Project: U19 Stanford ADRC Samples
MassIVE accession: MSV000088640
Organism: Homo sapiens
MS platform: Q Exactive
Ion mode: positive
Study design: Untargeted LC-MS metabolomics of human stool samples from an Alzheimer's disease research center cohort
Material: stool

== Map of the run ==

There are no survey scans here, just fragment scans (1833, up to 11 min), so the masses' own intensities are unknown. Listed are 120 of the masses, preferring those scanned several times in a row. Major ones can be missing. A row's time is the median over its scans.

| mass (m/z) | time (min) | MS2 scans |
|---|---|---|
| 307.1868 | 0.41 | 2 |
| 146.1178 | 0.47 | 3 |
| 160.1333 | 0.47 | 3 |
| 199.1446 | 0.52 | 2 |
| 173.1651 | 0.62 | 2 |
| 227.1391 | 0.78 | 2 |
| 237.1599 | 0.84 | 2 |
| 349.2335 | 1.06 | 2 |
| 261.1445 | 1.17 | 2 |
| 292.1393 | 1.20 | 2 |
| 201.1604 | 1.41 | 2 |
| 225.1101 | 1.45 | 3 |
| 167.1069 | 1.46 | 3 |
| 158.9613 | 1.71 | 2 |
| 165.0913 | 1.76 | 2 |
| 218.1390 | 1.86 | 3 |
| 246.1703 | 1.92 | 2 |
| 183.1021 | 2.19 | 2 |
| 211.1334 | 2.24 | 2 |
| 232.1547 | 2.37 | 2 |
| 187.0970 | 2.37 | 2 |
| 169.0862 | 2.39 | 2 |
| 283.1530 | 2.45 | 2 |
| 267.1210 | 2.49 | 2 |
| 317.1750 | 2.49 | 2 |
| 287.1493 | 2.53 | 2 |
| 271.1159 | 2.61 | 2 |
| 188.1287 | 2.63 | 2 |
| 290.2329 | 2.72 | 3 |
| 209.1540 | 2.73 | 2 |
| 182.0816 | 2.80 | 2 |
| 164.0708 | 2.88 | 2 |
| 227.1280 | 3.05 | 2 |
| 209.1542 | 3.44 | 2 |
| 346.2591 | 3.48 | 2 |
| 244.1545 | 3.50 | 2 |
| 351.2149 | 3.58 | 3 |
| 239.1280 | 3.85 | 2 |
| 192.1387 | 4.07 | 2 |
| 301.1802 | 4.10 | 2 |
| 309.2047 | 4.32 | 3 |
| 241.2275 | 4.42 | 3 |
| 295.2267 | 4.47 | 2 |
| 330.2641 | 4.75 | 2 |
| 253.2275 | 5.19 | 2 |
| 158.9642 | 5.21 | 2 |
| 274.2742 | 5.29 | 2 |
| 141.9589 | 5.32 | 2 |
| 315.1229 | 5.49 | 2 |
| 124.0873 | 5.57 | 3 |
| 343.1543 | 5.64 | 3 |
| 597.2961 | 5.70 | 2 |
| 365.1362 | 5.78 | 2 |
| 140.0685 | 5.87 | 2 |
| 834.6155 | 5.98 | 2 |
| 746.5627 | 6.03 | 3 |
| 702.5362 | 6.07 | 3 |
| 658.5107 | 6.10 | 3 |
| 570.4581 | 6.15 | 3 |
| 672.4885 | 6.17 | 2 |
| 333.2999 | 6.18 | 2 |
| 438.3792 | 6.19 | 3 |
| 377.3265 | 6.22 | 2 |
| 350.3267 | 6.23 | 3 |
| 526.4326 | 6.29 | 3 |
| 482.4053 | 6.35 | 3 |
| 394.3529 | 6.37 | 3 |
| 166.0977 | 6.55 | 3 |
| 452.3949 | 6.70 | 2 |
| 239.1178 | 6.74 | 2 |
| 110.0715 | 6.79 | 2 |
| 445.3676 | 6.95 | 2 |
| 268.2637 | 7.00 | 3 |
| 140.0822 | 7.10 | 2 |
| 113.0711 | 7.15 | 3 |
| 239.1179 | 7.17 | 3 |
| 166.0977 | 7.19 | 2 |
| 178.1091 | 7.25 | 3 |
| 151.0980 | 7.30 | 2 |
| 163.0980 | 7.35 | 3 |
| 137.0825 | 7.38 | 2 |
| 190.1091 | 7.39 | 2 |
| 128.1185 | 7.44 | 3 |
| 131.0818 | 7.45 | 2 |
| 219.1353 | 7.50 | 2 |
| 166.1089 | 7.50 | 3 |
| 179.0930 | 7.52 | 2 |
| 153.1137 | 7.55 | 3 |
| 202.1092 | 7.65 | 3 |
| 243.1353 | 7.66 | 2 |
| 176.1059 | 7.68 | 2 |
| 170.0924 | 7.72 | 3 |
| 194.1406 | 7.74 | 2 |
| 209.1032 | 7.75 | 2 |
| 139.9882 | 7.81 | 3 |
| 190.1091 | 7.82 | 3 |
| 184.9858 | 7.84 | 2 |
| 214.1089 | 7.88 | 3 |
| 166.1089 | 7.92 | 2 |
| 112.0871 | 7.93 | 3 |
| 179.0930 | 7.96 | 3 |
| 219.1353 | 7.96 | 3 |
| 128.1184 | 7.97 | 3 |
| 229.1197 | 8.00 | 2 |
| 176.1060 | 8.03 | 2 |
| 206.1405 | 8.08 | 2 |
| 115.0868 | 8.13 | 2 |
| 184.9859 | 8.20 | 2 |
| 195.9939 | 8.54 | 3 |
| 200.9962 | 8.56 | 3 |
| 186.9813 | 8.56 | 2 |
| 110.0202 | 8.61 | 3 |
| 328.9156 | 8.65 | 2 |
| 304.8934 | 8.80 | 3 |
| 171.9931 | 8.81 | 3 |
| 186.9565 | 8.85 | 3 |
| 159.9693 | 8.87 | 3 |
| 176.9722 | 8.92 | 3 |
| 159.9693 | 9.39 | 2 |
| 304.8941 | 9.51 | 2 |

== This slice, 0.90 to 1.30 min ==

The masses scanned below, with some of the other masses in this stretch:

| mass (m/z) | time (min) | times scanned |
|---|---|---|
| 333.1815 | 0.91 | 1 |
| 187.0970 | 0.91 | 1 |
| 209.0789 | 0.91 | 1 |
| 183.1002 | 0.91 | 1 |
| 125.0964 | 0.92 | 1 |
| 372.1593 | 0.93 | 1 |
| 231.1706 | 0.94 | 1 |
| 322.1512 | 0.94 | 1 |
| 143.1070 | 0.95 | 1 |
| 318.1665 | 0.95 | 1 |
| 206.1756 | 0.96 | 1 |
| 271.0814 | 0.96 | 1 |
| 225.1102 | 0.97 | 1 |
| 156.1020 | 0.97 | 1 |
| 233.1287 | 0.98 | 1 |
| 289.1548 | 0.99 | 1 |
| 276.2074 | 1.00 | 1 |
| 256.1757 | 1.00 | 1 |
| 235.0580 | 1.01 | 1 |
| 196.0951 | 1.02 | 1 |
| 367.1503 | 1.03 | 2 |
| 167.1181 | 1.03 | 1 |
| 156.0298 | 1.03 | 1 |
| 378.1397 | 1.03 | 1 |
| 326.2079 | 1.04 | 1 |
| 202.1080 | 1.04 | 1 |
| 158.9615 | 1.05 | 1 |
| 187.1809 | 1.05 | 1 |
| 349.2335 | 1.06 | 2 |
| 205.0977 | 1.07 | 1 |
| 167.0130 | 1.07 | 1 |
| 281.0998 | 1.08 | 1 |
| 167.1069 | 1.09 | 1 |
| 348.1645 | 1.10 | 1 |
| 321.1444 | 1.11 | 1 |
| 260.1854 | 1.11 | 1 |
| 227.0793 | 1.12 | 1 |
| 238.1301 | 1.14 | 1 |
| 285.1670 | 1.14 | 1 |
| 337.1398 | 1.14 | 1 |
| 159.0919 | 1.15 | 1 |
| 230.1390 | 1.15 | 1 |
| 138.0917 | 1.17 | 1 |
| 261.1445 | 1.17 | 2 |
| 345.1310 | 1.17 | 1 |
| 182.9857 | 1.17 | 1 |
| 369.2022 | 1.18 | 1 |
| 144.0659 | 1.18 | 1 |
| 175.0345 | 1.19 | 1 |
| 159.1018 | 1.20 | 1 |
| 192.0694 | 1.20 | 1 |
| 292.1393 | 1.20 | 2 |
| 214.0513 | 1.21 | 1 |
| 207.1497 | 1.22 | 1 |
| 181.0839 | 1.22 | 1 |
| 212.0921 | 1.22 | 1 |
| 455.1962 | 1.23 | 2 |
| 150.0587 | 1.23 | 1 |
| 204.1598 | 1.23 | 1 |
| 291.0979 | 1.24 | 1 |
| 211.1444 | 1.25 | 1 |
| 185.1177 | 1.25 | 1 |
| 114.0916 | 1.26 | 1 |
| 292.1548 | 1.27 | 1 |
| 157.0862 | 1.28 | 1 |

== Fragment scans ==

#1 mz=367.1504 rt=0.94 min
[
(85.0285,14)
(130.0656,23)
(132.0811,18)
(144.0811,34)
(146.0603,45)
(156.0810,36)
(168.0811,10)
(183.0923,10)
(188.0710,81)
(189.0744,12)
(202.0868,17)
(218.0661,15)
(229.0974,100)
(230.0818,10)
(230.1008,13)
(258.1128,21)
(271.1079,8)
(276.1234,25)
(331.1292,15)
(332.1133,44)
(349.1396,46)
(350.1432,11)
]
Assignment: C17H22N2O7, [M+H]+: 1-beta-D-Glucopyranosyl-L-tryptophan or an isomer (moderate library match). NC(Cc1cn(C2OC(CO)C(O)C(O)C2O)c2ccccc12)C(=O)O. Belongs to Nucleosides, nucleotides, and analogues / Nucleoside and nucleotide analogues.
Assigned peaks: 85.0285 = C4H5O2+; 130.0656 = C9H8N+; 132.0811 = C9H10N+; 144.0811 = C10H10N+; 146.0603 = C9H8NO+; 156.0810 = C11H10N+; 168.0811 = C12H10N+; 183.0923 = C12H11N2+; 188.0710 = C11H10NO2+; 202.0868 = C12H12NO2+; 218.0661 = C8H12NO6+; 229.0974 = C13H13N2O2+; 230.0818 = C13H12NO3+; 258.1128 = C15H16NO3+; 276.1234 = C15H18NO4+ loss of C2H5NO3; 332.1133 = C17H18NO6+ loss of H2O + NH3

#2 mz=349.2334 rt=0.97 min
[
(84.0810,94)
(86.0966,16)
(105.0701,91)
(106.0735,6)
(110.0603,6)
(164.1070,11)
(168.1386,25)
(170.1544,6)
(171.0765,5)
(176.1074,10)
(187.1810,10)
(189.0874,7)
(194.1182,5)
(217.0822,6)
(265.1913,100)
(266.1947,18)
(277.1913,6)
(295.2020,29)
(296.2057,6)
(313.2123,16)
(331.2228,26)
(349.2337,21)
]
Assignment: Ion C16H33N2O6+, likely [M+H]+ of C16H32N2O6; structure open. Confidence 0.80.
Assigned peaks: 84.0810 = C5H10N+; 86.0966 = C5H12N+; 105.0701 = C8H9+; 110.0603 = C6H8NO+; 164.1070 = C10H14NO+; 168.1386 = C10H18NO+; 170.1544 = C10H20NO+; 171.0765 = C7H11N2O3+; 176.1074 = C11H14NO+; 187.1810 = C10H23N2O+; 189.0874 = C7H13N2O4+; 265.1913 = C15H25N2O2+; 277.1913 = C16H25N2O2+; 295.2020 = C16H27N2O3+ loss of 3 H2O; 313.2123 = C16H29N2O4+ loss of 2 H2O; 331.2228 = C16H31N2O5+ loss of H2O; 349.2337 = precursor

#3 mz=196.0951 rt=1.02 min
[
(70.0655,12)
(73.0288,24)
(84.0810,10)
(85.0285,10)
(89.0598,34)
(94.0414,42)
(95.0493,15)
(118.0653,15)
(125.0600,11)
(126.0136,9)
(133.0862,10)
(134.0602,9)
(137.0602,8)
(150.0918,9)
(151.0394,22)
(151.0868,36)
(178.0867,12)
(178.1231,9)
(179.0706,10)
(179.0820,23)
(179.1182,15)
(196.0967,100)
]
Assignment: Best ion formula, uncertain: C10H14NO3+. Confidence 0.80.
Assigned peaks: 70.0655 = C4H8N+; 73.0288 = C3H5O2+; 84.0810 = C5H10N+; 85.0285 = C4H5O2+; 89.0598 = C4H9O2+; 94.0414 = C6H6O+•; 95.0493 = C6H7O+; 118.0653 = C8H8N+ loss of C2H6O3; 125.0600 = C7H9O2+ loss of C3H5NO; 134.0602 = C8H8NO+ loss of C2H6O2; 137.0602 = C8H9O2+ loss of C2H5NO; 150.0918 = C9H12NO+ loss of CH2O2; 151.0394 = C8H7O3+ loss of C2H7N; 178.0867 = C10H12NO2+ loss of H2O; 179.0706 = C10H11O3+ loss of NH3; 196.0967 = precursor

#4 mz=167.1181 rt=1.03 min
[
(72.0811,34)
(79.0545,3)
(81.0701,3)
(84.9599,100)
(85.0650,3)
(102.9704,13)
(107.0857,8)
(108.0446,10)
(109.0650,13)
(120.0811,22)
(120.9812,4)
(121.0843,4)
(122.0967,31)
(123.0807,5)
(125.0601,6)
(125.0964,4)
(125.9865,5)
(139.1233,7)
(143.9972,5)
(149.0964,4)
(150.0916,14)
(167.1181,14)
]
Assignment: Best ion formula, uncertain: C9H15N2O+.

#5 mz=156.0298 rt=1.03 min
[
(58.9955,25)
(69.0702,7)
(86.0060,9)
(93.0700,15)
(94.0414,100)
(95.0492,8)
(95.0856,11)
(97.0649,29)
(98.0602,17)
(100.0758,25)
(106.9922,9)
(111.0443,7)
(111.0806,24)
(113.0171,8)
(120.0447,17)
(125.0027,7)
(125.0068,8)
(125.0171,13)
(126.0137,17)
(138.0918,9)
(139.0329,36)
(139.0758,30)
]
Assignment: Unknown.

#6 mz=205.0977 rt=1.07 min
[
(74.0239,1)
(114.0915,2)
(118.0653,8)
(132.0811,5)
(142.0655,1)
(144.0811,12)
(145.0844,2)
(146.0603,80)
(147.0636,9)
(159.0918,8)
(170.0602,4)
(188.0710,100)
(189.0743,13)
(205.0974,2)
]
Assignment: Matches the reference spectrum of Tryptophan. Formula C11H12N2O2, ion [M+H]+, structure NC(Cc1c[nH]c2ccccc12)C(=O)O. Ambiguous: O=C(O)CNCc1c[nH]c2ccccc12 fits too. (Organoheterocyclic compounds > Indoles and derivatives).
Assigned peaks: 74.0239 = C2H4NO2+; 118.0653 = C8H8N+ loss of C3H5NO2; 132.0811 = C9H10N+ loss of C2H3NO2; 142.0655 = C10H8N+ loss of CH5NO2; 144.0811 = C10H10N+ loss of CH3NO2; 146.0603 = C9H8NO+ loss of C2H5NO; 159.0918 = C10H11N2+ loss of CH2O2; 170.0602 = C11H8NO+ loss of H2O + NH3; 188.0710 = C11H10NO2+ loss of NH3; 205.0974 = precursor

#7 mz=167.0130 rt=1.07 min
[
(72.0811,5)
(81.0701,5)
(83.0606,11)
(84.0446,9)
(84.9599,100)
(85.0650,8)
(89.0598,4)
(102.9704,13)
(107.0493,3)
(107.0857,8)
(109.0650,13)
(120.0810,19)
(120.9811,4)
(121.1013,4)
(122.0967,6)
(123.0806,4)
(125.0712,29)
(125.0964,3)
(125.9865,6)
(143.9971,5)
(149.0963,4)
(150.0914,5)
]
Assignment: Probably not a sample metabolite as such: calcium adduct ion, CaC5H7N2O2+. This scan alone may not settle the call. Confidence 0.84.

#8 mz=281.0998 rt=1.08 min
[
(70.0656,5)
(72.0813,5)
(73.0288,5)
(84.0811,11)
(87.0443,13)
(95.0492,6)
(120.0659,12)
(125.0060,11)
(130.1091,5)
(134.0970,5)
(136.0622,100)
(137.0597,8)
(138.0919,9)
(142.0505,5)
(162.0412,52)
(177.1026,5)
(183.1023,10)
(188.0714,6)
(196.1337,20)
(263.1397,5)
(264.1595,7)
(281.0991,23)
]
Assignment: [M+H]+ of C10H12N6O4; best candidate, uncertain: 3-hydroxy-2-(7H-purin-6-ylcarbamoylamino)butanoic acid, CC(O)C(NC(=O)Nc1ncnc2nc[nH]c12)C(=O)O. This scan alone may not settle the call. Confidence 0.56.
Ranked candidates for C10H12N6O4 [M+H]+: 0.56 3-hydroxy-2-(7H-purin-6-ylcarbamoylamino)butanoic acid, CC(O)C(NC(=O)Nc1ncnc2nc[nH]c12)C(=O)O; 0.44 other
Assigned peaks: 70.0656 = C4H8N+; 72.0813 = C4H10N+; 73.0288 = C3H5O2+; 84.0811 = C5H10N+; 87.0443 = C4H7O2+; 95.0492 = C6H7O+; 120.0659 = C4H10NO3+; 136.0622 = C5H6N5+; 142.0505 = C6H8NO3+; 162.0412 = C6H4N5O+; 281.0991 = precursor

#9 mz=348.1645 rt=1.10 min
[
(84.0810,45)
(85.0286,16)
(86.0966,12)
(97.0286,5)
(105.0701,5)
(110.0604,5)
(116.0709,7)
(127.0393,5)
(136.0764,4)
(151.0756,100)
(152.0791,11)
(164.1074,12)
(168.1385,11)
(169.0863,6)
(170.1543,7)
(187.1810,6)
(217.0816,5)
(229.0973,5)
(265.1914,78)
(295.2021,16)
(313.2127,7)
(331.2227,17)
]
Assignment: Best ion formula, uncertain: C15H26NO8+. This scan alone may not settle the call. Confidence 0.88.
Assigned peaks: 85.0286 = C4H5O2+; 97.0286 = C5H5O2+; 105.0701 = C8H9+; 127.0393 = C6H7O3+; 151.0756 = C9H11O2+; 164.1074 = C10H14NO+; 168.1385 = C10H18NO+; 169.0863 = C9H13O3+; 170.1543 = C10H20NO+

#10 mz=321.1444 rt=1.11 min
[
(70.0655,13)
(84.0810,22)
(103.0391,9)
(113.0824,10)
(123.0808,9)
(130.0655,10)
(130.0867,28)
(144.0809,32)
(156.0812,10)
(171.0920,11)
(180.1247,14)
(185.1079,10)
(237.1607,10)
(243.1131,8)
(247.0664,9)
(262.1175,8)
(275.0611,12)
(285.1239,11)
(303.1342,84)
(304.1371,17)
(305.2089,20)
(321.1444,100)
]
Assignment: Best ion formula, uncertain: C16H21N2O5+. Confidence 0.81.
Assigned peaks: 70.0655 = C4H8N+; 84.0810 = C5H10N+; 103.0391 = C4H7O3+; 123.0808 = C8H11O+; 130.0655 = C9H8N+; 130.0867 = C6H12NO2+; 144.0809 = C10H10N+; 156.0812 = C11H10N+; 171.0920 = C11H11N2+; 185.1079 = C12H13N2+; 237.1607 = C13H21N2O2+ loss of C3O3; 243.1131 = C14H15N2O2+ loss of C2H6O3; 285.1239 = C16H17N2O3+ loss of 2 H2O; 303.1342 = C16H19N2O4+ loss of H2O; 321.1444 = precursor

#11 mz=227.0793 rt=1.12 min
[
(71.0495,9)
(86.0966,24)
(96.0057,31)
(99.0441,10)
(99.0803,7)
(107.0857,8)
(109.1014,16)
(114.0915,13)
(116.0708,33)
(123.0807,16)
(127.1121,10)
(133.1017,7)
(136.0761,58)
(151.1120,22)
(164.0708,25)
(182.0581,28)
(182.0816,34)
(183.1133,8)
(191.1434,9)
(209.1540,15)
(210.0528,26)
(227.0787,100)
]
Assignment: Comes out with scan 6, and the two masses fit one molecule, C11H12N2O2, as [M+H]+ there and [M+Na]+ here. [M+Na]+ of C11H12N2O2; a weak lead is Tryptophan, NC(Cc1c[nH]c2ccccc12)C(=O)O or something close to it. This scan alone may not settle the call. Confidence 0.65.
Ranked candidates for C11H12N2O2 [M+Na]+: 0.36 Tryptophan, NC(Cc1c[nH]c2ccccc12)C(=O)O; 0.64 other
Assigned peaks: 71.0495 = C4H7O+; 96.0057 = C2H3NNaO2+; 99.0441 = C5H7O2+; 107.0857 = C8H11+; 116.0708 = C5H10NO2+; 123.0807 = C8H11O+; 136.0761 = C8H10NO+ loss of C3H2NNaO; 164.0708 = C9H10NO2+ loss of C2H2NNa; 182.0581 = C10H9NNaO+ loss of CH3NO; 182.0816 = C10H11N2Na+•; 210.0528 = C11H9NNaO2+ loss of NH3; 227.0787 = precursor

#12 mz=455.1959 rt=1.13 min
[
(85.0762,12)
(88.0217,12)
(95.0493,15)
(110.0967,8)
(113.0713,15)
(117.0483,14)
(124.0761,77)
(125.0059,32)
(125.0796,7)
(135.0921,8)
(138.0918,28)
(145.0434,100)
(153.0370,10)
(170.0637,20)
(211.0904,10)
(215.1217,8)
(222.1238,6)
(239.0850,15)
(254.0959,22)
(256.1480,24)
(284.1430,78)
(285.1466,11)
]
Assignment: Low-mass fragments fit 138.0918 C8H12NO+, 135.0921 C8H11N2+, 124.0761 C7H10NO+, 113.0713 C5H9N2O+, 110.0967 C7H12N+, 95.0493 C6H7O+, 85.0762 C4H9N2+. Tentative formulas, best first: C20H31N4O6S+ 0.15.

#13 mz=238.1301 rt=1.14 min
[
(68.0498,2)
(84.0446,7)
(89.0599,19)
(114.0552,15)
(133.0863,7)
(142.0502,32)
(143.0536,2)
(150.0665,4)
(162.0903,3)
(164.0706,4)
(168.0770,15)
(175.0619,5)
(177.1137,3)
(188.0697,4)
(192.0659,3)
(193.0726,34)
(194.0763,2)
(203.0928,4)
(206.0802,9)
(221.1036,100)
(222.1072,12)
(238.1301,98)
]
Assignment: Best ion formula, uncertain: C10H16N5O2+. This ion alone may not settle the call. Confidence 0.68.
Assigned peaks: 84.0446 = C4H6NO+; 114.0552 = C5H8NO2+; 150.0665 = C7H8N3O+ loss of C3H8N2O; 168.0770 = C7H10N3O2+ loss of C3H6N2; 175.0619 = C8H7N4O+; 193.0726 = C8H9N4O2+ loss of C2H7N; 221.1036 = C10H13N4O2+ loss of NH3; 238.1301 = precursor

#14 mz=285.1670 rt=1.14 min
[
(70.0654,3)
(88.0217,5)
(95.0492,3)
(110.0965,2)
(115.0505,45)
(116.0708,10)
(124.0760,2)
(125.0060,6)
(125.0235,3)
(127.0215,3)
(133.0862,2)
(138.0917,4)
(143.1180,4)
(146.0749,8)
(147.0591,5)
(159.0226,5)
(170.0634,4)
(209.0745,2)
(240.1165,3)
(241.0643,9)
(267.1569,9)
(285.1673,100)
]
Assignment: Mass differences fit H2O to 267.1569. Low-mass fragments fit 138.0917 C8H12NO+, 133.0862 C6H13O3+, 124.0760 C7H10NO+, 110.0965 C7H12N+, 70.0654 C4H8N+. Tentative formulas, best first: C10H25N2O7+ 0.43.

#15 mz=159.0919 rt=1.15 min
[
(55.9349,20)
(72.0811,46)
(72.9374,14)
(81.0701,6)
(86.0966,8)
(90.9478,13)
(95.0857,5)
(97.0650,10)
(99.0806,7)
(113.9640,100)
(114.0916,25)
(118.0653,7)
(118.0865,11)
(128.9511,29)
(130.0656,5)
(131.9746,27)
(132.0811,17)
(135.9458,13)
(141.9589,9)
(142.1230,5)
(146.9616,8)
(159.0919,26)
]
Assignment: Best ion formula, uncertain: C10H11N2+. Some main peaks are unassigned, so the spectrum may be mixed.

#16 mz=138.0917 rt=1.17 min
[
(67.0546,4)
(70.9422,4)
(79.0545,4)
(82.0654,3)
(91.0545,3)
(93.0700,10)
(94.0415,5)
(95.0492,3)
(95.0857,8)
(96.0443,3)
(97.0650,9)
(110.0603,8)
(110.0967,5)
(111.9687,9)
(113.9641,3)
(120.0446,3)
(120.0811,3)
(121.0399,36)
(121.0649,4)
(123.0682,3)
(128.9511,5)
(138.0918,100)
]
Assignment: Best ion formula, uncertain: C8H12NO+.

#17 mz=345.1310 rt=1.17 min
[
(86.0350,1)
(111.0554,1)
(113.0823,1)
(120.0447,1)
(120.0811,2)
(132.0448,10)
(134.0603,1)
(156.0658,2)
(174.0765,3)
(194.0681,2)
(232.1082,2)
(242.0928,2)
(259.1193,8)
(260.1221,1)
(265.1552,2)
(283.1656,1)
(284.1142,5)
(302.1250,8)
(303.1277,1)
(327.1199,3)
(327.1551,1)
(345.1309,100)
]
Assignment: Best ion formula, uncertain: C15H17N6O4+. Confidence 0.51.
Assigned peaks: 111.0554 = C5H7N2O+; 113.0823 = C4H9N4+; 120.0447 = C7H6NO+; 120.0811 = C8H10N+; 132.0448 = C8H6NO+; 134.0603 = C8H8NO+; 156.0658 = C7H10NO3+; 174.0765 = C7H12NO4+; 194.0681 = C7H8N5O2+; 232.1082 = C12H14N3O2+; 242.0928 = C13H12N3O2+; 259.1193 = C13H15N4O2+ loss of C2H2N2O2; 284.1142 = C14H14N5O2+ loss of CH3NO2; 302.1250 = C14H16N5O3+ loss of HNCO; 327.1199 = C15H15N6O3+ loss of H2O; 345.1309 = precursor

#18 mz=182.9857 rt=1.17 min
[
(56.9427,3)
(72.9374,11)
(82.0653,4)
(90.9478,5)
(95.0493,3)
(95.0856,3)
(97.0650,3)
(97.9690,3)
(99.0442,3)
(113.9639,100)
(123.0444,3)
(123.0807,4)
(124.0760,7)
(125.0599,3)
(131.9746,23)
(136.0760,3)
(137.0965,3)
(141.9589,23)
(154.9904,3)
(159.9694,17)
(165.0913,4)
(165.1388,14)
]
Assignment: Reads as inorganic or metal-containing ion. Confidence 0.80.

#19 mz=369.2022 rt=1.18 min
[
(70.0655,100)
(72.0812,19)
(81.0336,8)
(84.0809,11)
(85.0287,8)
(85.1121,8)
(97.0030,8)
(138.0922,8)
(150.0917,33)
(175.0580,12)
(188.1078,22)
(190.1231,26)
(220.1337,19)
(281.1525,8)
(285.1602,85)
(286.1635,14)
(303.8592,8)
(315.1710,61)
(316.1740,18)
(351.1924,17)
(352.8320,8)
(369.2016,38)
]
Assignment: Ion C18H29N2O6+, likely [M+H]+ of C18H28N2O6; structure open. Confidence 0.87. Likely class: Benzene and substituted derivatives.
Ranked candidates for C18H28N2O6 [M+H]+: 0.20 O=C(Cc1ccccc1)NCCCCNCC(=O)C(O)C(O)C(O)CO (in silico); 0.80 other
Assigned peaks: 70.0655 = C4H8N+; 72.0812 = C4H10N+; 81.0336 = C5H5O+; 84.0809 = C5H10N+; 85.0287 = C4H5O2+; 97.0030 = C3HN2O2+; 138.0922 = C8H12NO+; 150.0917 = C9H12NO+; 188.1078 = C12H14NO+; 190.1231 = C12H16NO+; 220.1337 = C13H18NO2+; 285.1602 = C17H21N2O2+; 315.1710 = C18H23N2O3+ loss of 3 H2O; 351.1924 = C18H27N2O5+ loss of H2O; 369.2016 = precursor

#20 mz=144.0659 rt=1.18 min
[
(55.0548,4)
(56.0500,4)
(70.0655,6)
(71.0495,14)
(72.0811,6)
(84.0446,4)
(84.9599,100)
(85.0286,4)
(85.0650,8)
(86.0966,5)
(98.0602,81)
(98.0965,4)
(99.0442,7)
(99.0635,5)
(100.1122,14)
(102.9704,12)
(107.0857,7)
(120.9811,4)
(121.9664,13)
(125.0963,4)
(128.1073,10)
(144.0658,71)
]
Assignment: The ion is C6H10NO3+. This ion alone may not settle the call.

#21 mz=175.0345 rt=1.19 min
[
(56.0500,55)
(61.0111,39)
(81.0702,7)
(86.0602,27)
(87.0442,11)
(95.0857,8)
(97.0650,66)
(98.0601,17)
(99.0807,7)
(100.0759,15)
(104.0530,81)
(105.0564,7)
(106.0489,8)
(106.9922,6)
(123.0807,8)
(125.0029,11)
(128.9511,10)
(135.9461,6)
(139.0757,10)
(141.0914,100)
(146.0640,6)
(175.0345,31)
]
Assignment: Unassigned.

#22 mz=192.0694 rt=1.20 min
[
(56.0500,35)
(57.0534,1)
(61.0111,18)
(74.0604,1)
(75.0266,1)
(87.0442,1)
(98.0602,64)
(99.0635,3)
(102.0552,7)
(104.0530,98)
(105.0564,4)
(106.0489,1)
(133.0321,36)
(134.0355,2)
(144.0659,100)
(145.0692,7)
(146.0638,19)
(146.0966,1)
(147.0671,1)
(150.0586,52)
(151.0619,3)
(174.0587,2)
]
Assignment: Neutral formula C7H13NO3S ([M+H]+); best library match N-acetyl-dl-methionine, SMILES C(CCSC)(NC(C)=O)C(=O)O. The spectrum does not separate it from CCCC(=O)NC(CS)C(=O)O. Compound class: Organic acids and derivatives > Carboxylic acids and derivatives.
Assigned peaks: 56.0500 = C3H6N+; 61.0111 = C2H5S+; 98.0602 = C5H8NO+ loss of C2H6O2S; 102.0552 = C4H8NO2+ loss of C3H6OS; 104.0530 = C4H10NS+ loss of C3H4O3; 133.0321 = C5H9O2S+ loss of C2H5NO; 144.0659 = C6H10NO3+ loss of CH4S; 146.0638 = C6H12NOS+ loss of CH2O2; 150.0586 = C5H12NO2S+ loss of C2H2O; 174.0587 = C7H12NO2S+ loss of H2O

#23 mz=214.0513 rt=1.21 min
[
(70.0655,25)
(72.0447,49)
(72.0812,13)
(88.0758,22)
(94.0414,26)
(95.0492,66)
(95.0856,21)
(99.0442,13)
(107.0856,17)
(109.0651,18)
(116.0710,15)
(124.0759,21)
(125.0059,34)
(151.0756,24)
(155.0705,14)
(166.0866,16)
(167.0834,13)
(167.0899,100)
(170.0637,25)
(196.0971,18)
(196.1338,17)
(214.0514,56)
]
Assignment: Appears at about the same time as scan 22, and together they fit one molecule, C7H13NO3S, as [M+H]+ there and [M+Na]+ here. So this ion is probably C7H13NNaO3S+.
Ranked candidates for C7H13NO3S [M+Na]+: 0.49 N-Acetyl-dl-penicillamine, CC(=O)NC(C(=O)O)C(C)(C)S; 0.51 other
Assigned peaks: 70.0655 = C4H8N+; 72.0447 = C3H6NO+; 72.0812 = C4H10N+; 88.0758 = C4H10NO+; 94.0414 = C6H6O+•; 95.0492 = C6H7O+; 95.0856 = C7H11+; 99.0442 = C5H7O2+; 109.0651 = C7H9O+; 116.0710 = C5H10NO2+ loss of C2H3NaOS; 124.0759 = C7H10NO+; 125.0059 = C6H5OS+; 214.0514 = precursor

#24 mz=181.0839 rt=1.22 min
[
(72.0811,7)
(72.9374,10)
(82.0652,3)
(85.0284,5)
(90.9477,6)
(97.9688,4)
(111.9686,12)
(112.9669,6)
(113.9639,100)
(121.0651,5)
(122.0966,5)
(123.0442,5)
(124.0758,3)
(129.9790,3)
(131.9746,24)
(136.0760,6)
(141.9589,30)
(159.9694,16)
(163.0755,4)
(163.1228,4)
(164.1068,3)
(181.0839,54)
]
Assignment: The ion is C8H14NaO3+. This ion alone may not settle the call. Some main peaks are unassigned, so the spectrum may be mixed.

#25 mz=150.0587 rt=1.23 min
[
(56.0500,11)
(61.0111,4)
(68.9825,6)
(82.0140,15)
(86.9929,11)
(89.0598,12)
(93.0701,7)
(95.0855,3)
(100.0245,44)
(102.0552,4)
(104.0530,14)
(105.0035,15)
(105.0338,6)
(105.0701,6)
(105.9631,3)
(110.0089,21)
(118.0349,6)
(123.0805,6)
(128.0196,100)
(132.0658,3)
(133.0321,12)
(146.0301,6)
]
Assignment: Best ion formula, uncertain: C5H12NO2S+. Possibly formed in the source. Some main peaks are unassigned, so the spectrum may be mixed.

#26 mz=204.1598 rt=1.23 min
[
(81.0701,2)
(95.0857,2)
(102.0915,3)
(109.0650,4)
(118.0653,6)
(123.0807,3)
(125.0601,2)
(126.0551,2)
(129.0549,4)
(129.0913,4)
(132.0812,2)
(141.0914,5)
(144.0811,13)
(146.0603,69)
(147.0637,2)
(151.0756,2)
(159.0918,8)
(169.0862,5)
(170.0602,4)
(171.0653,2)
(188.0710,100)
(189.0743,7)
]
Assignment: Best ion formula, uncertain: C10H22NO3+. The call may need more than this one scan. Some main peaks are unassigned, so the spectrum may be mixed.

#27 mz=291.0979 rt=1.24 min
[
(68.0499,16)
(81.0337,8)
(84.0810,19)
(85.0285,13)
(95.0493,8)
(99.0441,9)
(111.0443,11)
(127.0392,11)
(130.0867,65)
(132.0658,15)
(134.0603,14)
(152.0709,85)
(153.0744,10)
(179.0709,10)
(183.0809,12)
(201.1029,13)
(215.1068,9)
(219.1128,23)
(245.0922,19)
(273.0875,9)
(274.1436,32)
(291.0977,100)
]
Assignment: Ion C14H15N2O5+, likely [M+H]+ of C14H14N2O5; structure open. Confidence 0.82.
Assigned peaks: 68.0499 = C4H6N+; 81.0337 = C5H5O+; 84.0810 = C5H10N+; 85.0285 = C4H5O2+; 95.0493 = C6H7O+; 99.0441 = C5H7O2+; 111.0443 = C6H7O2+; 127.0392 = C6H7O3+; 132.0658 = C5H10NO3+; 134.0603 = C8H8NO+; 152.0709 = C8H10NO2+; 179.0709 = C10H11O3+; 183.0809 = C13H11O+; 201.1029 = C12H13N2O+ loss of C2H2O4; 219.1128 = C12H15N2O2+ loss of C2O3; 245.0922 = C13H13N2O3+ loss of CH2O2; 273.0875 = C14H13N2O4+ loss of H2O; 291.0977 = precursor

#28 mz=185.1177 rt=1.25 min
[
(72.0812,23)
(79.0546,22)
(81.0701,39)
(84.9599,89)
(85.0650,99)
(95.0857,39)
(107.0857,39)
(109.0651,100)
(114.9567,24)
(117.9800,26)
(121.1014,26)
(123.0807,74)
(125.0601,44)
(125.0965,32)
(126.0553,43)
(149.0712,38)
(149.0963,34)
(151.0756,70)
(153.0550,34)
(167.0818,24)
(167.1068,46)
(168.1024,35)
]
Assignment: Ion C10H17O3+, likely [M+H]+ of C10H16O3; structure open. Confidence 0.78.
Assigned peaks: 79.0546 = C6H7+; 81.0701 = C6H9+; 85.0650 = C5H9O+; 95.0857 = C7H11+ loss of C3H6O3; 107.0857 = C8H11+ loss of C2H6O3; 109.0651 = C7H9O+ loss of C3H8O2; 121.1014 = C9H13+ loss of CH2O2 + H2O; 123.0807 = C8H11O+ loss of C2H6O2; 125.0601 = C7H9O2+ loss of C3H8O; 125.0965 = C8H13O+ loss of C2H4O2; 149.0963 = C10H13O+ loss of 2 H2O; 151.0756 = C9H11O2+; 167.1068 = C10H15O2+ loss of H2O

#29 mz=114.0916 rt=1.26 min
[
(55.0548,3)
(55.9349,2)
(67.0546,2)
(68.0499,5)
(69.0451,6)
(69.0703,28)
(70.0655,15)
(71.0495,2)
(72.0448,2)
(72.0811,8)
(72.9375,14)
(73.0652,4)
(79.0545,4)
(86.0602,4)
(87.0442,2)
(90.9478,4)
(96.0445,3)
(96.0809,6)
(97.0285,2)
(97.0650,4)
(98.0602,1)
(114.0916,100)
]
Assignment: Ion C6H12NO+, likely [M+H]+ of C6H11NO; structure open. Confidence 0.79.
Ranked candidates for C6H11NO [M+H]+: 0.26 Caprolactam, OC1=NCCCCC1; 0.05 3-iminohexan-2-one, CCCC(=N)C(C)=O; 0.69 other
Assigned peaks: 55.0548 = C4H7+ loss of C2H5NO; 67.0546 = C5H7+ loss of CH5NO; 68.0499 = C4H6N+ loss of C2H6O; 69.0703 = C5H9+ loss of CH3NO; 70.0655 = C4H8N+ loss of C2H4O; 72.0448 = C3H6NO+ loss of C3H6; 72.0811 = C4H10N+ loss of C2H2O; 73.0652 = C4H9O+ loss of C2H3N; 79.0545 = C6H7+ loss of H2O + NH3; 86.0602 = C4H8NO+ loss of C2H4; 96.0809 = C6H10N+ loss of H2O; 97.0650 = C6H9O+ loss of NH3; 98.0602 = C5H8NO+ loss of CH4; 114.0916 = precursor

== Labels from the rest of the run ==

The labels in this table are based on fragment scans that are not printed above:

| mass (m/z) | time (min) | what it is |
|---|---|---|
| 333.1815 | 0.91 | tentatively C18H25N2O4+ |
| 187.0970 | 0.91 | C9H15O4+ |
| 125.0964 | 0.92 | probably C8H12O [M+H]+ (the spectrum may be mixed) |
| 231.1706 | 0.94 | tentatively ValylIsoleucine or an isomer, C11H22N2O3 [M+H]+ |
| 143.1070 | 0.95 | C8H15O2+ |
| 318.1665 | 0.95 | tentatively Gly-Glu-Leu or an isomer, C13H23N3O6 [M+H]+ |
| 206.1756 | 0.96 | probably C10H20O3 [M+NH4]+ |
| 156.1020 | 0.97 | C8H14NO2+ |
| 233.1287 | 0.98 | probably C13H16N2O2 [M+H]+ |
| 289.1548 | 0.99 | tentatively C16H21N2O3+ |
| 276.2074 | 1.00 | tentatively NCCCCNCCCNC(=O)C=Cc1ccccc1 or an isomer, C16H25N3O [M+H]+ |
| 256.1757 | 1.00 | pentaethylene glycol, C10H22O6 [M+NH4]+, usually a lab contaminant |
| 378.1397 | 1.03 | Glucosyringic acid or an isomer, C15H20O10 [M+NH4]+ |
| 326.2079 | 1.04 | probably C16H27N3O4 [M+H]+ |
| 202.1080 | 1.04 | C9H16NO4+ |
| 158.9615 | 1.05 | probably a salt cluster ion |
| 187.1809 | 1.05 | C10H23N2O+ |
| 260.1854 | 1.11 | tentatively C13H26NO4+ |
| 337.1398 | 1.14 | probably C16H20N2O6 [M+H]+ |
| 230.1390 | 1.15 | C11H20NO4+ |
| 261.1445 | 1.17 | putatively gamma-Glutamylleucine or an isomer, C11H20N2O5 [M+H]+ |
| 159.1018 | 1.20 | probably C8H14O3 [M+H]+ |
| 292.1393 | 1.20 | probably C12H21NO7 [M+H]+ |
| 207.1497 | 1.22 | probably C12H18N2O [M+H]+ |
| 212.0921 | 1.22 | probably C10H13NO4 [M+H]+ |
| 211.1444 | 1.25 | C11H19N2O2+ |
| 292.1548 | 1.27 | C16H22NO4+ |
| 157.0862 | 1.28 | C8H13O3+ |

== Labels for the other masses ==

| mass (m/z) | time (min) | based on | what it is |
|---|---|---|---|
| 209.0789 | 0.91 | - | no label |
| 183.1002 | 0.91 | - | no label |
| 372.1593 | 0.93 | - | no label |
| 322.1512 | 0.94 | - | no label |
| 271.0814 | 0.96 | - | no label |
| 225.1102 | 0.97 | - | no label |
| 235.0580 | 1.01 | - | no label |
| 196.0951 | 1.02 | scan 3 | tentatively C10H14NO3+ |
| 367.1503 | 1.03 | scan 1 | tentatively 1-beta-D-Glucopyranosyl-L-tryptophan or an isomer, C17H22N2O7 [M+H]+ |
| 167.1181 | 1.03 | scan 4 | tentatively C9H15N2O+ |
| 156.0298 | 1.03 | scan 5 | no label |
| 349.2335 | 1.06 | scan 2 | probably C16H32N2O6 [M+H]+ |
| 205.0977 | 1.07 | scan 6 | putatively Tryptophan or an isomer, C11H12N2O2 [M+H]+ |
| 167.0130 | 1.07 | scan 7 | probably a calcium adduct ion |
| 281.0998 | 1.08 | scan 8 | tentatively 3-hydroxy-2-(7H-purin-6-ylcarbamoylamino)butanoic acid, C10H12N6O4 [M+H]+ |
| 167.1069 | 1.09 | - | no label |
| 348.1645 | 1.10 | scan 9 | tentatively C15H26NO8+ |
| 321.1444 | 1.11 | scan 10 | tentatively C16H21N2O5+ |
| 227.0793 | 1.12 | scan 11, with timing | probably [M+Na]+ of the molecule that gives 205.0977 (putatively Tryptophan or an isomer) |
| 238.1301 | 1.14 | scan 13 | tentatively C10H16N5O2+ |
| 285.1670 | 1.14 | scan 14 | no label |
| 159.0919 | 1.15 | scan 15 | tentatively C10H11N2+ (the spectrum may be mixed) |
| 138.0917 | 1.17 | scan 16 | tentatively C8H12NO+ |
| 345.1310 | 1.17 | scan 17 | tentatively C15H17N6O4+ |
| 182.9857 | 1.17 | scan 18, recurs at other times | probably an inorganic or metal-containing ion (perhaps background, or a peak's tail) |
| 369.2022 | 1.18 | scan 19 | probably C18H28N2O6 [M+H]+ |
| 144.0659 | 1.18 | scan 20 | probably C6H10NO3+ |
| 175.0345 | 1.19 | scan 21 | no label |
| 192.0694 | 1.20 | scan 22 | putatively N-acetyl-dl-methionine or an isomer, C7H13NO3S [M+H]+ |
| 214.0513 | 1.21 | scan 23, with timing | probably [M+Na]+ of the molecule that gives 192.0694 (putatively N-acetyl-dl-methionine or an isomer) |
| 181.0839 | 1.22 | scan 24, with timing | probably [M+Na]+ of the molecule that gives 159.1018 (C8H14O3) |
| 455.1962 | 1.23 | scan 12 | no label |
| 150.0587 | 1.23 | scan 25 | tentatively C5H12NO2S+ (the spectrum may be mixed) |
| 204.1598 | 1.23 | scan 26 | tentatively C10H22NO3+ (the spectrum may be mixed) |
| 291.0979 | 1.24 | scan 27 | probably C14H14N2O5 [M+H]+ |
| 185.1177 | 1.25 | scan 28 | probably C10H16O3 [M+H]+ |
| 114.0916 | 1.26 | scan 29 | probably C6H11NO [M+H]+ |

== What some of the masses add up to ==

- At 1.07 min, 2 masses probably come from one molecule, putatively Tryptophan or an isomer (C11H12N2O2): 205.0977 [M+H]+ and 227.0793 [M+Na]+.
- At 1.20 min, 2 masses probably come from one molecule, C8H14O3: 159.1018 [M+H]+ and 181.0839 [M+Na]+.
- At 1.20 min, 2 masses probably come from one molecule, putatively N-acetyl-dl-methionine or an isomer (C7H13NO3S): 192.0694 [M+H]+ and 214.0513 [M+Na]+.